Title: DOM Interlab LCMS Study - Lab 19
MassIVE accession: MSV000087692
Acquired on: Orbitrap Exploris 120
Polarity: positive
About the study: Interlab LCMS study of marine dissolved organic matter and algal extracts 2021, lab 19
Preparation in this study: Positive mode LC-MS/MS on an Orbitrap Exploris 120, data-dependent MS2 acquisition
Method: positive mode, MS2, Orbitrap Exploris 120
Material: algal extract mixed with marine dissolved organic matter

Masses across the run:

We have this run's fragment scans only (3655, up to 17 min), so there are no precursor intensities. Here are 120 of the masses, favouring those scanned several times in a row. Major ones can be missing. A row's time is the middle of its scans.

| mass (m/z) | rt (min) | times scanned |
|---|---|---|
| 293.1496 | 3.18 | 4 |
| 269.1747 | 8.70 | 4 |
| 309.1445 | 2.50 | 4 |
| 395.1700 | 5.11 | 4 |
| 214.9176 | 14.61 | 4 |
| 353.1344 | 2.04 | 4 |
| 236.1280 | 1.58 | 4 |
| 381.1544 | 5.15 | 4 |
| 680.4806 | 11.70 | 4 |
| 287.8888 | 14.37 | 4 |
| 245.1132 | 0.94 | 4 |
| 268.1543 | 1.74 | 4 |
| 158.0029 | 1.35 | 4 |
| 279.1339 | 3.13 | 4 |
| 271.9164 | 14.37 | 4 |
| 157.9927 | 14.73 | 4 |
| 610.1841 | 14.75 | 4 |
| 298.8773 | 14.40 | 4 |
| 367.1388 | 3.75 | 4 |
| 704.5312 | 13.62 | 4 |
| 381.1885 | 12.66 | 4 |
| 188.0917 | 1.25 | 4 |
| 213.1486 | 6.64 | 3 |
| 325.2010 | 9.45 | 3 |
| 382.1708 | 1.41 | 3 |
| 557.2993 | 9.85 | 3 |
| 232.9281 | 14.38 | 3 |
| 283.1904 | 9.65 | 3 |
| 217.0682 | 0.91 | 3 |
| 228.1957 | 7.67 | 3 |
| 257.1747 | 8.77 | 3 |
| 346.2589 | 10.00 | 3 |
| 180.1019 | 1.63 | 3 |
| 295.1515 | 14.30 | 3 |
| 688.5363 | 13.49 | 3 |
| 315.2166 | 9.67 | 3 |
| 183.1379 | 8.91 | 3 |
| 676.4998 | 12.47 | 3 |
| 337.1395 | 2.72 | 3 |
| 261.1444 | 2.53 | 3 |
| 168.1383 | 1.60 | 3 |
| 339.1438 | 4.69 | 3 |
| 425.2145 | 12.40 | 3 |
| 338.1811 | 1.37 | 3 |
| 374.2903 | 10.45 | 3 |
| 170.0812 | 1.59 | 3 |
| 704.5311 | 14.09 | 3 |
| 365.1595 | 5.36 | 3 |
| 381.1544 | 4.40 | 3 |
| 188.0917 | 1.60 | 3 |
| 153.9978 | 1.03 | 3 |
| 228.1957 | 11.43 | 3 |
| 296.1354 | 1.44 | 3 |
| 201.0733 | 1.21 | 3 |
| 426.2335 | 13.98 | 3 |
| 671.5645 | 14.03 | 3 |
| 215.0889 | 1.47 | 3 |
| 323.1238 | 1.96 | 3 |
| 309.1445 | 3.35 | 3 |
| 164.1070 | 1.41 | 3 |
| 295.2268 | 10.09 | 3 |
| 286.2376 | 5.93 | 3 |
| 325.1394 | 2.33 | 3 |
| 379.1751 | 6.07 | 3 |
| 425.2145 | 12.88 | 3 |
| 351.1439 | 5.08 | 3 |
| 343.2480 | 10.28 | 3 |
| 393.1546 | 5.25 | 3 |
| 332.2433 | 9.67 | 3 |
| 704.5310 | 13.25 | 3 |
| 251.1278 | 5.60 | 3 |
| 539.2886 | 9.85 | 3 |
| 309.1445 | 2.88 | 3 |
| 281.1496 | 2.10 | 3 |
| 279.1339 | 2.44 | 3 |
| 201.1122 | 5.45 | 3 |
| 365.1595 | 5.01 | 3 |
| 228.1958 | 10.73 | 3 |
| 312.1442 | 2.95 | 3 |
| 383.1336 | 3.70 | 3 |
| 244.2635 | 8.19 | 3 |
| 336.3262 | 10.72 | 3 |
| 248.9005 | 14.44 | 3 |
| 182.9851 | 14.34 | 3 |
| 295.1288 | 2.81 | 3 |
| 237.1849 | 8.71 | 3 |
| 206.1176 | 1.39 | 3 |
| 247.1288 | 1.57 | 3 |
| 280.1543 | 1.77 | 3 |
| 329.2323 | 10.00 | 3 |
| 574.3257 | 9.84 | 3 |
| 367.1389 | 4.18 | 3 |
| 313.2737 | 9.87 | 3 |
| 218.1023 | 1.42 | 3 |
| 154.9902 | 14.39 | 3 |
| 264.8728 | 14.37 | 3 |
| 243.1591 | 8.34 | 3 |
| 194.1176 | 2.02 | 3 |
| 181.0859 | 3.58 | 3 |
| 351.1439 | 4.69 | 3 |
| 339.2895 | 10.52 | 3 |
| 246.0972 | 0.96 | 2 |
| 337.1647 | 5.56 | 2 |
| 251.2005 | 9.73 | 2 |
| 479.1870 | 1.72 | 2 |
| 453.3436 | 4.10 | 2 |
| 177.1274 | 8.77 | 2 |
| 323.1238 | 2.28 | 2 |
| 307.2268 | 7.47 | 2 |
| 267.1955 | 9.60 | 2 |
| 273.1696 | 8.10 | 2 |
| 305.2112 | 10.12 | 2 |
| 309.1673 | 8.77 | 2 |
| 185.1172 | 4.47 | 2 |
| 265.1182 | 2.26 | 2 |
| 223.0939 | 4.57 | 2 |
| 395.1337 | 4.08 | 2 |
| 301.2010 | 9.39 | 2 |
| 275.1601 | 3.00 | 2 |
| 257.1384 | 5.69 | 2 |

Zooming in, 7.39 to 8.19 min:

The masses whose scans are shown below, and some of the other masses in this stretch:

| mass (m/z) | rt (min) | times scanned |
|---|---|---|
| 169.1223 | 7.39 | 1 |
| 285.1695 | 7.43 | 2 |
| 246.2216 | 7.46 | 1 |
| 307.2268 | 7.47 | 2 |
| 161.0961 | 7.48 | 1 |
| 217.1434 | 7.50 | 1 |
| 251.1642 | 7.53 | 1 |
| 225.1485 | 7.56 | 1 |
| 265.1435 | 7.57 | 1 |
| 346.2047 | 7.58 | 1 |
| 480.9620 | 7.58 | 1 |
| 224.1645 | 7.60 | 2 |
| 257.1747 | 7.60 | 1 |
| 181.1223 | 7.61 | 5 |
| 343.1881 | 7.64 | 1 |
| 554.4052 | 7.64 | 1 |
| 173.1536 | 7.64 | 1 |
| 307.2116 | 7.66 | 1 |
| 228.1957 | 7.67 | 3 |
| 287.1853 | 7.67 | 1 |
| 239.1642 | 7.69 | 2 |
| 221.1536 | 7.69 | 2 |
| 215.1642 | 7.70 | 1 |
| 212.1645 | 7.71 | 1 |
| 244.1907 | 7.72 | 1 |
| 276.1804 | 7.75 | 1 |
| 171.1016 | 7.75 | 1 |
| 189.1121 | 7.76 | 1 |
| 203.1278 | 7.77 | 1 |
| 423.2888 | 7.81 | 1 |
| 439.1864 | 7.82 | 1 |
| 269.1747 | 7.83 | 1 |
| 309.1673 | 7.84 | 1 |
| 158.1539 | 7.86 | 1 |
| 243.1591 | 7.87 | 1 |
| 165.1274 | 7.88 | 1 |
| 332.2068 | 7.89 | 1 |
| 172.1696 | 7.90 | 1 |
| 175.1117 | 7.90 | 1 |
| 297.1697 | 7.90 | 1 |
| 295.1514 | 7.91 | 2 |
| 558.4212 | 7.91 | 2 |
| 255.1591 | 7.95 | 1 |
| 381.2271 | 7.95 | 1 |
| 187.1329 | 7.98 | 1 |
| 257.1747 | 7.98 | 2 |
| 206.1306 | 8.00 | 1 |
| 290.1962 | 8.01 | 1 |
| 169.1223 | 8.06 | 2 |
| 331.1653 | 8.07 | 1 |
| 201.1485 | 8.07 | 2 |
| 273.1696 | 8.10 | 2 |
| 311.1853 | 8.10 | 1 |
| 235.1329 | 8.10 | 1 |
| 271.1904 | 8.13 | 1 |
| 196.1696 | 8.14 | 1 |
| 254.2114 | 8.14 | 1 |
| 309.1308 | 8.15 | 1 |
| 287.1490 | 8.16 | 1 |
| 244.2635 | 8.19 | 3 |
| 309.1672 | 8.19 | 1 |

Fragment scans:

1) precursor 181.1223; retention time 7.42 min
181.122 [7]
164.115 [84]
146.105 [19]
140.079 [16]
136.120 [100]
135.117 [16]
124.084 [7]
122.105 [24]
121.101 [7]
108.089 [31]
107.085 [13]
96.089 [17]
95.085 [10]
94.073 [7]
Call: Ion C11H17O2+, likely [M+H]+ of C11H16O2; structure open. Some main peaks are unassigned, so the spectrum may be mixed.

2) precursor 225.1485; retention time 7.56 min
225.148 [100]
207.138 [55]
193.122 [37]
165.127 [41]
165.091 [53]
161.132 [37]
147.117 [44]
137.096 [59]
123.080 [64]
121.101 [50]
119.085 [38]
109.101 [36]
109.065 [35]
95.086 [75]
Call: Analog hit: 3-[4-methyl-1-(2-methylpropanoyl)-3-oxocyclohexyl]butanoic acid | CC(C)C(=O)C1(C(C)CC(=O)O)CCC(C)C(=O)C1 | [M+H-H2O]+ | delta -26.0157 | -C2H2. Ion formula C13H21O3+. The formula is firmer than the structure.
Assigned peaks: m/z 225.148 precursor; m/z 207.138 C13H19O2+; m/z 193.122 C12H17O2+; m/z 165.127 C11H17O+; m/z 165.091 C10H13O2+; m/z 161.132 C12H17+; m/z 147.117 C11H15+; m/z 119.085 C9H11+; m/z 109.101 C8H13+; m/z 109.065 C7H9O+; m/z 95.086 C7H11+

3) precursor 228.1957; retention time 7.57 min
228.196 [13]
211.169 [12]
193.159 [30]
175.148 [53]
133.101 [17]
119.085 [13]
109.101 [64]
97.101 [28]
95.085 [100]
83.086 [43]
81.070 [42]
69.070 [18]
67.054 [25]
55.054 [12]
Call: The ion is C13H26NO2+.
Assigned peaks: m/z 228.196 precursor; m/z 211.169 C13H23O2+; m/z 193.159 C13H21O+; m/z 175.148 C13H19+; m/z 133.101 C10H13+; m/z 119.085 C9H11+; m/z 109.101 C8H13+; m/z 97.101 C7H13+; m/z 95.085 C7H11+; m/z 83.086 C6H11+; m/z 81.070 C6H9+; m/z 69.070 C5H9+; m/z 67.054 C5H7+; m/z 55.054 C4H7+

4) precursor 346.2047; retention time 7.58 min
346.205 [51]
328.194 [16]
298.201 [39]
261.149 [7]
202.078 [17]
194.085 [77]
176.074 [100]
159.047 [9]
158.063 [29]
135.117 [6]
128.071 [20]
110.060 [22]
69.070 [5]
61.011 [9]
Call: Best ion formula, uncertain: C17H32NO4S+.
Assigned peaks: m/z 346.205 precursor; m/z 328.194 C17H30NO3S+; m/z 298.201 C16H28NO4+; m/z 194.085 C7H16NO3S+; m/z 176.074 C7H14NO2S+; m/z 159.047 C7H11O2S+; m/z 158.063 C7H12NOS+; m/z 135.117 C10H15+; m/z 128.071 C6H10NO2+; m/z 110.060 C6H8NO+; m/z 69.070 C5H9+; m/z 61.011 C2H5S+

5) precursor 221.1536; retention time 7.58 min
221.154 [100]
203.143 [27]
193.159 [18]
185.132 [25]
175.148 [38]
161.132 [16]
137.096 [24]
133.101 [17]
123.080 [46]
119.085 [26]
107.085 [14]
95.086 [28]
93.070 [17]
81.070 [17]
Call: The ion is C14H21O2+.
Assigned peaks: m/z 221.154 precursor; m/z 203.143 C14H19O+; m/z 193.159 C13H21O+; m/z 185.132 C14H17+; m/z 175.148 C13H19+; m/z 161.132 C12H17+; m/z 133.101 C10H13+; m/z 119.085 C9H11+; m/z 107.085 C8H11+; m/z 95.086 C7H11+; m/z 93.070 C7H9+; m/z 81.070 C6H9+

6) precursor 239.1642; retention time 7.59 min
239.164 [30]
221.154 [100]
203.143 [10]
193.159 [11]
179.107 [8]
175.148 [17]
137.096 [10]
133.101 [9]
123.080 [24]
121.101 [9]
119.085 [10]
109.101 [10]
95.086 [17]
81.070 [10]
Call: The ion is C14H23O3+.
Assigned peaks: m/z 239.164 precursor; m/z 221.154 C14H21O2+; m/z 203.143 C14H19O+; m/z 193.159 C13H21O+; m/z 179.107 C11H15O2+; m/z 175.148 C13H19+; m/z 133.101 C10H13+; m/z 119.085 C9H11+; m/z 109.101 C8H13+; m/z 95.086 C7H11+; m/z 81.070 C6H9+

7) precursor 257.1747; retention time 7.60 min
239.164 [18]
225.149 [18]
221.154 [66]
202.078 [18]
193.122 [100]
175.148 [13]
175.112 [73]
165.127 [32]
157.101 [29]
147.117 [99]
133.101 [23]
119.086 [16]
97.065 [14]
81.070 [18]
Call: The ion is C14H25O4+.
Assigned peaks: m/z 239.164 C14H23O3+; m/z 225.149 C13H21O3+; m/z 221.154 C14H21O2+; m/z 193.122 C12H17O2+; m/z 175.148 C13H19+; m/z 175.112 C12H15O+; m/z 165.127 C11H17O+; m/z 157.101 C12H13+; m/z 147.117 C11H15+; m/z 133.101 C10H13+; m/z 119.086 C9H11+; m/z 97.065 C6H9O+; m/z 81.070 C6H9+

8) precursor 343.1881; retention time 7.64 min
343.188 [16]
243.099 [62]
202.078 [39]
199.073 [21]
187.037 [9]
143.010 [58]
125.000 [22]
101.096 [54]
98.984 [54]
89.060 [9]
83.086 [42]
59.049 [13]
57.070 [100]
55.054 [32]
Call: Ion C14H32O7P+, likely [M+H]+ of C14H31O7P; structure open.
Assigned peaks: m/z 343.188 precursor; m/z 243.099 C8H20O6P+; m/z 199.073 C6H16O5P+; m/z 187.037 C4H12O6P+; m/z 143.010 C2H8O5P+; m/z 125.000 C2H6O4P+; m/z 101.096 C6H13O+; m/z 98.984 H4O4P+; m/z 89.060 C4H9O2+; m/z 83.086 C6H11+; m/z 59.049 C3H7O+; m/z 57.070 C4H9+; m/z 55.054 C4H7+

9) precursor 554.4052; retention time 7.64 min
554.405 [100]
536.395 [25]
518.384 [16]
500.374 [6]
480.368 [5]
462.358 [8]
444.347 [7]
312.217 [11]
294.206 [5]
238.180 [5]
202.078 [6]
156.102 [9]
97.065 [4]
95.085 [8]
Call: Ion C31H56NO7+, likely [M+H]+ of C31H55NO7; structure open.
Assigned peaks: m/z 554.405 precursor; m/z 536.395 C31H54NO6+; m/z 518.384 C31H52NO5+; m/z 500.374 C31H50NO4+; m/z 480.368 C28H50NO5+; m/z 462.358 C28H48NO4+; m/z 444.347 C28H46NO3+; m/z 312.217 C17H30NO4+; m/z 294.206 C17H28NO3+; m/z 238.180 C14H24NO2+; m/z 156.102 C8H14NO2+; m/z 97.065 C6H9O+; m/z 95.085 C7H11+

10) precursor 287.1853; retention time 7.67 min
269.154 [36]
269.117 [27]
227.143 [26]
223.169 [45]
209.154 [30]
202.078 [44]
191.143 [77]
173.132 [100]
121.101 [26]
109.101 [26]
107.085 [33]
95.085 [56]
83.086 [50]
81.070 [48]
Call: Ion C15H27O5+, likely [M+H]+ of C15H26O5; structure open.
Assigned peaks: m/z 223.169 C14H23O2+; m/z 209.154 C13H21O2+; m/z 191.143 C13H19O+; m/z 173.132 C13H17+; m/z 109.101 C8H13+; m/z 107.085 C8H11+; m/z 95.085 C7H11+; m/z 83.086 C6H11+; m/z 81.070 C6H9+

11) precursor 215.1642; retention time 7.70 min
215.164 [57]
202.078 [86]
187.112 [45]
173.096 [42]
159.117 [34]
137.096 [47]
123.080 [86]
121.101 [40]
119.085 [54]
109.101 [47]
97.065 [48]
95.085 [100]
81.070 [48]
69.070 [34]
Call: Ion C12H23O3+, likely [M+H]+ of C12H22O3; structure open.
Assigned peaks: m/z 215.164 precursor; m/z 119.085 C9H11+; m/z 109.101 C8H13+; m/z 97.065 C6H9O+; m/z 95.085 C7H11+; m/z 81.070 C6H9+; m/z 69.070 C5H9+

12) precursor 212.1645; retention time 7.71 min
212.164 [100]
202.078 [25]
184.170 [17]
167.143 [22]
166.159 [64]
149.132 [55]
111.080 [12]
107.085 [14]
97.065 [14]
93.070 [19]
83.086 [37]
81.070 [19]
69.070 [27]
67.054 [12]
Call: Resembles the [M+H-H2O]+ spectrum of Dodecanedioic acid (O=C(O)CCCCCCCCCCC(=O)O, m/z 213.1485); the precursor differs by +HN -O. Ion formula C12H22NO2+. Treat the relationship as a lead only.
Assigned peaks: m/z 212.164 precursor; m/z 167.143 C11H19O+; m/z 166.159 C11H20N+; m/z 149.132 C11H17+; m/z 111.080 C7H11O+; m/z 107.085 C8H11+; m/z 97.065 C6H9O+; m/z 93.070 C7H9+; m/z 83.086 C6H11+; m/z 81.070 C6H9+; m/z 69.070 C5H9+; m/z 67.054 C5H7+

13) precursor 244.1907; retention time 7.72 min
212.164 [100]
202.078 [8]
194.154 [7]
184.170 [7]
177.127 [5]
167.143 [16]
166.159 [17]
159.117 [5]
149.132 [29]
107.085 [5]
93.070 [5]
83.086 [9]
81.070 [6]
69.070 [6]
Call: Ion C13H26NO3+, likely [M+H]+ of C13H25NO3; structure open.
Assigned peaks: m/z 212.164 C12H22NO2+; m/z 194.154 C12H20NO+; m/z 184.170 C11H22NO+; m/z 177.127 C12H17O+; m/z 167.143 C11H19O+; m/z 166.159 C11H20N+; m/z 159.117 C12H15+; m/z 149.132 C11H17+; m/z 107.085 C8H11+; m/z 93.070 C7H9+; m/z 83.086 C6H11+; m/z 81.070 C6H9+; m/z 69.070 C5H9+

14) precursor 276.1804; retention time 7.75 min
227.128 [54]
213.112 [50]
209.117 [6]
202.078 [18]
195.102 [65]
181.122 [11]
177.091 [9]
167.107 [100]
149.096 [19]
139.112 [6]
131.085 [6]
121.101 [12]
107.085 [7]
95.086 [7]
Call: Ion C13H26NO5+, likely [M+NH4]+ of C13H22O5; structure open.
Assigned peaks: m/z 227.128 C12H19O4+; m/z 213.112 C11H17O4+; m/z 209.117 C12H17O3+; m/z 195.102 C11H15O3+; m/z 181.122 C11H17O2+; m/z 177.091 C11H13O2+; m/z 167.107 C10H15O2+; m/z 149.096 C10H13O+; m/z 139.112 C9H15O+; m/z 131.085 C10H11+; m/z 107.085 C8H11+; m/z 95.086 C7H11+
Candidates for C13H22O5 [M+NH4]+, with the chance of each: 0.43 dimethyl 4-oxoundecanedioate, COC(=O)CCCCCCC(=O)CCC(=O)OC; 0.09 dimethyl 6-oxoundecanedioate, COC(=O)CCCCC(=O)CCCCC(=O)OC; 0.06 dimethyl 5-oxoundecanedioate, COC(=O)CCCCCC(=O)CCCC(=O)OC; 0.06 dimethyl 2-(4-oxobutyl)heptanedioate, COC(=O)CCCCC(CCCC=O)C(=O)OC; 0.36 something else

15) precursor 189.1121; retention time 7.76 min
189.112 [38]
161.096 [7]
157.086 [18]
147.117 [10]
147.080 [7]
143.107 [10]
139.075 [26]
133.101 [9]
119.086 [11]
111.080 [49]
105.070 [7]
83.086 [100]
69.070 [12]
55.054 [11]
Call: The ion is C9H17O4+.
Assigned peaks: m/z 189.112 precursor; m/z 157.086 C8H13O3+; m/z 143.107 C8H15O2+; m/z 139.075 C8H11O2+; m/z 111.080 C7H11O+; m/z 105.070 C8H9+; m/z 83.086 C6H11+; m/z 69.070 C5H9+; m/z 55.054 C4H7+

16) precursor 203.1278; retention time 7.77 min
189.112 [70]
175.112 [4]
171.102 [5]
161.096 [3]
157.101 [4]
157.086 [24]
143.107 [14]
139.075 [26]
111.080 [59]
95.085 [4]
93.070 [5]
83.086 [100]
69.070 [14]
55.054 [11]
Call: Ion C10H19O4+, likely [M+H]+ of C10H18O4; structure open.
Assigned peaks: m/z 189.112 C9H17O4+; m/z 171.102 C9H15O3+; m/z 157.086 C8H13O3+; m/z 143.107 C8H15O2+; m/z 139.075 C8H11O2+; m/z 111.080 C7H11O+; m/z 93.070 C7H9+; m/z 83.086 C6H11+; m/z 69.070 C5H9+; m/z 55.054 C4H7+
Candidates for C10H18O4 [M+H]+, with the chance of each: 0.18 8-ethoxy-8-oxooctanoic acid, CCOC(=O)CCCCCCC(=O)O; 0.13 Dimethyl suberate, COC(=O)CCCCCCC(=O)OC; 0.09 Sebacic acid, O=C(O)CCCCCCCCC(=O)O; 0.08 COC(=O)CCCCCCCC(=O)O; 0.52 something else

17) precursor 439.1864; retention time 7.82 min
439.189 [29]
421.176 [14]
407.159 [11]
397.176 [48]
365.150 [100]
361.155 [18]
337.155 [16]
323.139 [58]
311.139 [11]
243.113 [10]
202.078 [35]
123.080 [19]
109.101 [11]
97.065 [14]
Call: Ion C24H27N2O6+, likely [M+H]+ of C24H26N2O6; structure open.
Assigned peaks: m/z 439.189 precursor; m/z 421.176 C24H25N2O5+; m/z 407.159 C23H23N2O5+; m/z 397.176 C22H25N2O5+; m/z 365.150 C21H21N2O4+; m/z 361.155 C22H21N2O3+; m/z 337.155 C20H21N2O3+; m/z 323.139 C19H19N2O3+; m/z 311.139 C18H19N2O3+; m/z 243.113 C14H15N2O2+; m/z 109.101 C8H13+; m/z 97.065 C6H9O+

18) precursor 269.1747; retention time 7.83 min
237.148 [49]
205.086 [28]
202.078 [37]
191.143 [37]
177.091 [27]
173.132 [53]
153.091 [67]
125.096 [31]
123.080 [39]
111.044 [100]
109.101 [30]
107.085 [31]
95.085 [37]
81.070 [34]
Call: The ion is C15H25O4+.
Assigned peaks: m/z 237.148 C14H21O3+; m/z 191.143 C13H19O+; m/z 173.132 C13H17+; m/z 153.091 C9H13O2+; m/z 125.096 C8H13O+; m/z 111.044 C6H7O2+; m/z 109.101 C8H13+; m/z 107.085 C8H11+; m/z 95.085 C7H11+; m/z 81.070 C6H9+

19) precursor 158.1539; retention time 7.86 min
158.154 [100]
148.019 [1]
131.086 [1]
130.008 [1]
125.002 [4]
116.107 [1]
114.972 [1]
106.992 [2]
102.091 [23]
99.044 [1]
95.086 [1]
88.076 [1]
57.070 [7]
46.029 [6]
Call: Ion C9H20NO+, likely [M+H]+ of C9H19NO; structure open.
Assigned peaks: m/z 158.154 precursor; m/z 102.091 C5H12NO+; m/z 95.086 C7H11+; m/z 57.070 C4H9+; m/z 46.029 CH4NO+

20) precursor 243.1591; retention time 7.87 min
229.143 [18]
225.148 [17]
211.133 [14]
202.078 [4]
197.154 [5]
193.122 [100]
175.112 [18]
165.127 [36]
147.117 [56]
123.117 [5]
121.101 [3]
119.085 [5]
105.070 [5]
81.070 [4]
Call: The ion is C13H23O4+.
Assigned peaks: m/z 229.143 C12H21O4+; m/z 225.148 C13H21O3+; m/z 211.133 C12H19O3+; m/z 197.154 C12H21O2+; m/z 193.122 C12H17O2+; m/z 175.112 C12H15O+; m/z 165.127 C11H17O+; m/z 147.117 C11H15+; m/z 123.117 C9H15+; m/z 119.085 C9H11+; m/z 105.070 C8H9+

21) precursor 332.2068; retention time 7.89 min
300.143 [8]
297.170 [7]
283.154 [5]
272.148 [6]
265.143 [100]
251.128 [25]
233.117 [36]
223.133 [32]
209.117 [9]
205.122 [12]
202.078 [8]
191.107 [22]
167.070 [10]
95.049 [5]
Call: Ion C16H30NO6+, likely [M+NH4]+ of C16H26O6; structure open.
Assigned peaks: m/z 297.170 C16H25O5+; m/z 283.154 C15H23O5+; m/z 265.143 C15H21O4+; m/z 251.128 C14H19O4+; m/z 233.117 C14H17O3+; m/z 223.133 C13H19O3+; m/z 205.122 C13H17O2+; m/z 167.070 C9H11O3+; m/z 95.049 C6H7O+

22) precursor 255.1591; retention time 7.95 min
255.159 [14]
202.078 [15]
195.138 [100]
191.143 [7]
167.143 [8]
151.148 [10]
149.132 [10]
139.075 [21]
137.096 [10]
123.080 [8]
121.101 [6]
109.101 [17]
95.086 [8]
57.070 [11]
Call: The ion is C14H23O4+.
Assigned peaks: m/z 255.159 precursor; m/z 195.138 C12H19O2+; m/z 191.143 C13H19O+; m/z 167.143 C11H19O+; m/z 151.148 C11H19+; m/z 149.132 C11H17+; m/z 139.075 C8H11O2+; m/z 109.101 C8H13+; m/z 95.086 C7H11+; m/z 57.070 C4H9+

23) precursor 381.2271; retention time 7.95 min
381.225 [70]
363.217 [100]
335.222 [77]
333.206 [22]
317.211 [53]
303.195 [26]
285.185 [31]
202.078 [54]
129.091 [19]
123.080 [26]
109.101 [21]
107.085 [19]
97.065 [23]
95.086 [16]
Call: The ion is C21H33O6+.
Assigned peaks: m/z 381.225 precursor; m/z 363.217 C21H31O5+; m/z 335.222 C20H31O4+; m/z 333.206 C20H29O4+; m/z 317.211 C20H29O3+; m/z 303.195 C19H27O3+; m/z 285.185 C19H25O2+; m/z 129.091 C7H13O2+; m/z 109.101 C8H13+; m/z 107.085 C8H11+; m/z 97.065 C6H9O+; m/z 95.086 C7H11+

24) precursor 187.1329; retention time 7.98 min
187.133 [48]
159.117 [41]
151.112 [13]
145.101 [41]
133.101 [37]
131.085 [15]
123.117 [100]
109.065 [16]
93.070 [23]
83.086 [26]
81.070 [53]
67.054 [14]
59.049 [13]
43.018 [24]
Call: The ion is C10H19O3+. Possibly formed in the source.
Assigned peaks: m/z 187.133 precursor; m/z 151.112 C10H15O+; m/z 133.101 C10H13+; m/z 123.117 C9H15+; m/z 109.065 C7H9O+; m/z 93.070 C7H9+; m/z 83.086 C6H11+; m/z 81.070 C6H9+; m/z 67.054 C5H7+; m/z 59.049 C3H7O+; m/z 43.018 C2H3O+

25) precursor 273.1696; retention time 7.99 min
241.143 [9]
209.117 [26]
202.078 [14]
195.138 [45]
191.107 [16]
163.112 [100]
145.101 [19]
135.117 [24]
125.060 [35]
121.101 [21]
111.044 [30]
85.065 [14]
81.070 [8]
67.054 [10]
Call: Ion C14H25O5+, likely [M+H]+ of C14H24O5; structure open.
Assigned peaks: m/z 241.143 C13H21O4+; m/z 209.117 C12H17O3+; m/z 195.138 C12H19O2+; m/z 191.107 C12H15O2+; m/z 163.112 C11H15O+; m/z 145.101 C11H13+; m/z 135.117 C10H15+; m/z 125.060 C7H9O2+; m/z 111.044 C6H7O2+; m/z 85.065 C5H9O+; m/z 81.070 C6H9+; m/z 67.054 C5H7+

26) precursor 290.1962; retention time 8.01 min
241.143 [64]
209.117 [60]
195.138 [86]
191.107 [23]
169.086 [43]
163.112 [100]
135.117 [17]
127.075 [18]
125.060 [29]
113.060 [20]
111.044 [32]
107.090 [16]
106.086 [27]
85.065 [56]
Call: The ion is C14H28NO5+.
Assigned peaks: m/z 241.143 C13H21O4+; m/z 209.117 C12H17O3+; m/z 195.138 C12H19O2+; m/z 191.107 C12H15O2+; m/z 163.112 C11H15O+; m/z 135.117 C10H15+; m/z 127.075 C7H11O2+; m/z 125.060 C7H9O2+; m/z 113.060 C6H9O2+; m/z 111.044 C6H7O2+; m/z 85.065 C5H9O+

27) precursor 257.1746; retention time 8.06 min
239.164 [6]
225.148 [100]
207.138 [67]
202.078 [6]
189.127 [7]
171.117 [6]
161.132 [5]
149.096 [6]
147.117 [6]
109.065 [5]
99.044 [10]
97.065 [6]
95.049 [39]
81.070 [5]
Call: The ion is C14H25O4+.
Assigned peaks: m/z 239.164 C14H23O3+; m/z 225.148 C13H21O3+; m/z 207.138 C13H19O2+; m/z 189.127 C13H17O+; m/z 171.117 C13H15+; m/z 161.132 C12H17+; m/z 147.117 C11H15+; m/z 109.065 C7H9O+; m/z 99.044 C5H7O2+; m/z 97.065 C6H9O+; m/z 95.049 C6H7O+; m/z 81.070 C6H9+

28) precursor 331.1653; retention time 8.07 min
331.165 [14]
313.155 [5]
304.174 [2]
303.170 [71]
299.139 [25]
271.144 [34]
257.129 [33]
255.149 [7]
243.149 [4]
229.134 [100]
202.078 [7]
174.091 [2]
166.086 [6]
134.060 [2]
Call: Ion C18H23N2O4+, likely [M+H]+ of C18H22N2O4; structure open.
Assigned peaks: m/z 331.165 precursor; m/z 313.155 C18H21N2O3+; m/z 303.170 C17H23N2O3+; m/z 299.139 C17H19N2O3+; m/z 271.144 C16H19N2O2+; m/z 257.129 C15H17N2O2+; m/z 255.149 C16H19N2O+; m/z 229.134 C14H17N2O+; m/z 166.086 C9H12NO2+

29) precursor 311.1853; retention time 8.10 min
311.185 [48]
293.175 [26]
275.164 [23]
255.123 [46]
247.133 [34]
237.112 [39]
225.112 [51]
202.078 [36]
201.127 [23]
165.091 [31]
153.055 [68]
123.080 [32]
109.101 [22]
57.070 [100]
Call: The ion is C17H27O5+.
Assigned peaks: m/z 311.185 precursor; m/z 293.175 C17H25O4+; m/z 275.164 C17H23O3+; m/z 255.123 C13H19O5+; m/z 247.133 C15H19O3+; m/z 237.112 C13H17O4+; m/z 225.112 C12H17O4+; m/z 201.127 C14H17O+; m/z 165.091 C10H13O2+; m/z 153.055 C8H9O3+; m/z 109.101 C8H13+; m/z 57.070 C4H9+

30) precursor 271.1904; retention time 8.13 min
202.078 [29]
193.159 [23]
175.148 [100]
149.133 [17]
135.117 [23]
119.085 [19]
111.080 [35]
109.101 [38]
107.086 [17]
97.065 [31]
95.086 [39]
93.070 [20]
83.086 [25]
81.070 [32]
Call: Ion C15H27O4+, likely [M+H]+ of C15H26O4; structure open.
Assigned peaks: m/z 193.159 C13H21O+; m/z 175.148 C13H19+; m/z 149.133 C11H17+; m/z 135.117 C10H15+; m/z 119.085 C9H11+; m/z 111.080 C7H11O+; m/z 109.101 C8H13+; m/z 107.086 C8H11+; m/z 97.065 C6H9O+; m/z 95.086 C7H11+; m/z 93.070 C7H9+; m/z 83.086 C6H11+; m/z 81.070 C6H9+

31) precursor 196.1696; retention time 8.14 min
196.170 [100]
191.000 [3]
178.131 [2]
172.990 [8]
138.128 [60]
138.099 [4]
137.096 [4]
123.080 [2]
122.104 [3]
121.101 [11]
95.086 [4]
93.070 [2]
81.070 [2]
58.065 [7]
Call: The ion is C12H22NO+.
Assigned peaks: m/z 196.170 precursor; m/z 138.128 C9H16N+; m/z 95.086 C7H11+; m/z 58.065 C3H8N+

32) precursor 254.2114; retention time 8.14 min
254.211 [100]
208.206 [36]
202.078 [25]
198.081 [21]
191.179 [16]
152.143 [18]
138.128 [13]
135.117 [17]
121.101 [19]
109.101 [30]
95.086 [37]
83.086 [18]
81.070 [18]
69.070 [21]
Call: The ion is C15H28NO2+.
Assigned peaks: m/z 254.211 precursor; m/z 208.206 C14H26N+; m/z 191.179 C14H23+; m/z 152.143 C10H18N+; m/z 138.128 C9H16N+; m/z 135.117 C10H15+; m/z 109.101 C8H13+; m/z 95.086 C7H11+; m/z 83.086 C6H11+; m/z 81.070 C6H9+; m/z 69.070 C5H9+

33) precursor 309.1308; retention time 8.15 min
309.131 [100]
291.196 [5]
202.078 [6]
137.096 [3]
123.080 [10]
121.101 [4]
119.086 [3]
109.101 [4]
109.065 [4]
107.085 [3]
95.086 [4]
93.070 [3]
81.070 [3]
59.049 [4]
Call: The ion is C14H22NaO6+. Another ion of the same compound would help confirm this.
Assigned peaks: m/z 309.131 precursor; m/z 119.086 C9H11+; m/z 109.101 C8H13+; m/z 109.065 C7H9O+; m/z 107.085 C8H11+; m/z 95.086 C7H11+; m/z 93.070 C7H9+; m/z 81.070 C6H9+; m/z 59.049 C3H7O+

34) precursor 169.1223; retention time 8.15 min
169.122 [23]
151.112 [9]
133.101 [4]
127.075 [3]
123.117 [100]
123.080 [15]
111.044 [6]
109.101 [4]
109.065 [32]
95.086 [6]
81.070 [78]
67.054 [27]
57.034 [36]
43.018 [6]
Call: Ion C10H17O2+, likely [M+H]+ of C10H16O2; structure open.
Assigned peaks: m/z 169.122 precursor; m/z 151.112 C10H15O+; m/z 133.101 C10H13+; m/z 123.117 C9H15+; m/z 111.044 C6H7O2+; m/z 109.065 C7H9O+; m/z 95.086 C7H11+; m/z 81.070 C6H9+; m/z 67.054 C5H7+; m/z 57.034 C3H5O+; m/z 43.018 C2H3O+
Candidates for C10H16O2 [M+H]+, with the chance of each: 0.10 Chrysanthemic acid, CC(C)=CC1C(C(=O)O)C1(C)C; 0.07 CC1COC(=O)C2C(C)CCC12; 0.83 something else

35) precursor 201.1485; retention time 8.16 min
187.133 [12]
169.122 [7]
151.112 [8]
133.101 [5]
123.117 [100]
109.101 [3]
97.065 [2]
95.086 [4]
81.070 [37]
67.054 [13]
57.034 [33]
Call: Ion C11H21O3+, likely [M+H]+ of C11H20O3; structure open.
Assigned peaks: m/z 187.133 C10H19O3+; m/z 169.122 C10H17O2+; m/z 151.112 C10H15O+; m/z 133.101 C10H13+; m/z 123.117 C9H15+; m/z 81.070 C6H9+; m/z 67.054 C5H7+; m/z 57.034 C3H5O+

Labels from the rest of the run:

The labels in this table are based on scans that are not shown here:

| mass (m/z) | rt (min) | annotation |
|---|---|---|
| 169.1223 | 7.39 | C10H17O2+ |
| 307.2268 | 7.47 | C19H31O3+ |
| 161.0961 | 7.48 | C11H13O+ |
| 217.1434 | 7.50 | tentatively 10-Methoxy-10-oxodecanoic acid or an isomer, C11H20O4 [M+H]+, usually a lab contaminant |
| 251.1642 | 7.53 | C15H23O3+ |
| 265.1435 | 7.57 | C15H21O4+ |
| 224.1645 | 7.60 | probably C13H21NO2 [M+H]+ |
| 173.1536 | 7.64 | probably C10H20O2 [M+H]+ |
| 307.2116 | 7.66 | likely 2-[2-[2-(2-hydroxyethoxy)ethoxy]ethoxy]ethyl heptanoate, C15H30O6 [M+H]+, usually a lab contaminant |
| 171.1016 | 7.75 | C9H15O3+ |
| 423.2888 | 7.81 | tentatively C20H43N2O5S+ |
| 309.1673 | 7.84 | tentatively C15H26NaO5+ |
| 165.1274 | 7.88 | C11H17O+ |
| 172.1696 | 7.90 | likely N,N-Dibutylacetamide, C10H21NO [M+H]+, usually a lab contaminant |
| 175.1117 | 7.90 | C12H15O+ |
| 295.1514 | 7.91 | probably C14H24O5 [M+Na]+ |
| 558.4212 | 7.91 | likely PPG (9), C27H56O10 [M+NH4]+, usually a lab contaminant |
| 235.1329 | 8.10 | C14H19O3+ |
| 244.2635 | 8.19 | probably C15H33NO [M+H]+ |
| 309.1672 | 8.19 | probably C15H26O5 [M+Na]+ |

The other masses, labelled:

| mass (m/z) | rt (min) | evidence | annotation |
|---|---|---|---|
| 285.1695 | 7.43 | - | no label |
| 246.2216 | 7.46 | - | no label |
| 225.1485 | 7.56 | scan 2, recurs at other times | C13H21O3+ (perhaps background, or a peak's tail) |
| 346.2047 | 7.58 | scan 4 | tentatively C17H32NO4S+ |
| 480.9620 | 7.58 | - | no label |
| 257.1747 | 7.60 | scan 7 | C14H25O4+ |
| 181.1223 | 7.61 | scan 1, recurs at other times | probably C11H16O2 [M+H]+ (the spectrum may be mixed) (perhaps background, or a peak's tail) |
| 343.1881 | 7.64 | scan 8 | probably C14H31O7P [M+H]+ |
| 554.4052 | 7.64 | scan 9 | probably C31H55NO7 [M+H]+ |
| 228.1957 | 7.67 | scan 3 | C13H26NO2+ |
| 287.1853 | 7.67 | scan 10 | probably C15H26O5 [M+H]+ |
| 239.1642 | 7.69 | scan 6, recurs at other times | C14H23O3+ (perhaps background, or a peak's tail) |
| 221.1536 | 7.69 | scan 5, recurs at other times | C14H21O2+ (perhaps background, or a peak's tail) |
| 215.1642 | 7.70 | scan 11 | probably C12H22O3 [M+H]+ |
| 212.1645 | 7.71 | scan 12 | C12H22NO2+ |
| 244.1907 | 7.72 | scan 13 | probably C13H25NO3 [M+H]+ |
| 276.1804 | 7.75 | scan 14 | probably C13H22O5 [M+NH4]+ |
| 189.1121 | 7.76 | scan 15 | C9H17O4+ |
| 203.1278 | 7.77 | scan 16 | probably C10H18O4 [M+H]+ |
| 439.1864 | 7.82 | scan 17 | probably C24H26N2O6 [M+H]+ |
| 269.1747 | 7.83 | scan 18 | C15H25O4+ |
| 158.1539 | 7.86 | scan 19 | probably C9H19NO [M+H]+ |
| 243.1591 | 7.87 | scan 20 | C13H23O4+ |
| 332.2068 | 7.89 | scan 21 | probably C16H26O6 [M+NH4]+ |
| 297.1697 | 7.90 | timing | probably [M+H-H2O]+ of the molecule that gives 332.2068 (C16H26O6) |
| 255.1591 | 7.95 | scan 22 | C14H23O4+ |
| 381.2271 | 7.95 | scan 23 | C21H33O6+ |
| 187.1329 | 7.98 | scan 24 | C10H19O3+ |
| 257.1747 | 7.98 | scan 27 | C14H25O4+ |
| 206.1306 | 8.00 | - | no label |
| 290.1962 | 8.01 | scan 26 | C14H28NO5+ |
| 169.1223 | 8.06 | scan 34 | probably C10H16O2 [M+H]+ |
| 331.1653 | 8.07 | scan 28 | probably C18H22N2O4 [M+H]+ |
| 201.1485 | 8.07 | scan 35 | probably C11H20O3 [M+H]+ |
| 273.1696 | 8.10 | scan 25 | probably C14H24O5 [M+H]+ |
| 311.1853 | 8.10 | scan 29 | C17H27O5+ |
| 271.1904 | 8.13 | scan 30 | probably C15H26O4 [M+H]+ |
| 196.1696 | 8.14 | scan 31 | C12H22NO+ |
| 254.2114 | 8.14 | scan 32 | C15H28NO2+ |
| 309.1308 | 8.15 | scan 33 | probably C14H22NaO6+ |
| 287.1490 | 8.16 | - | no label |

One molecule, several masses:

- At 7.89 min, 2 masses probably come from one molecule, C16H26O6: 332.2068 [M+NH4]+ and 297.1697 [M+H-H2O]+.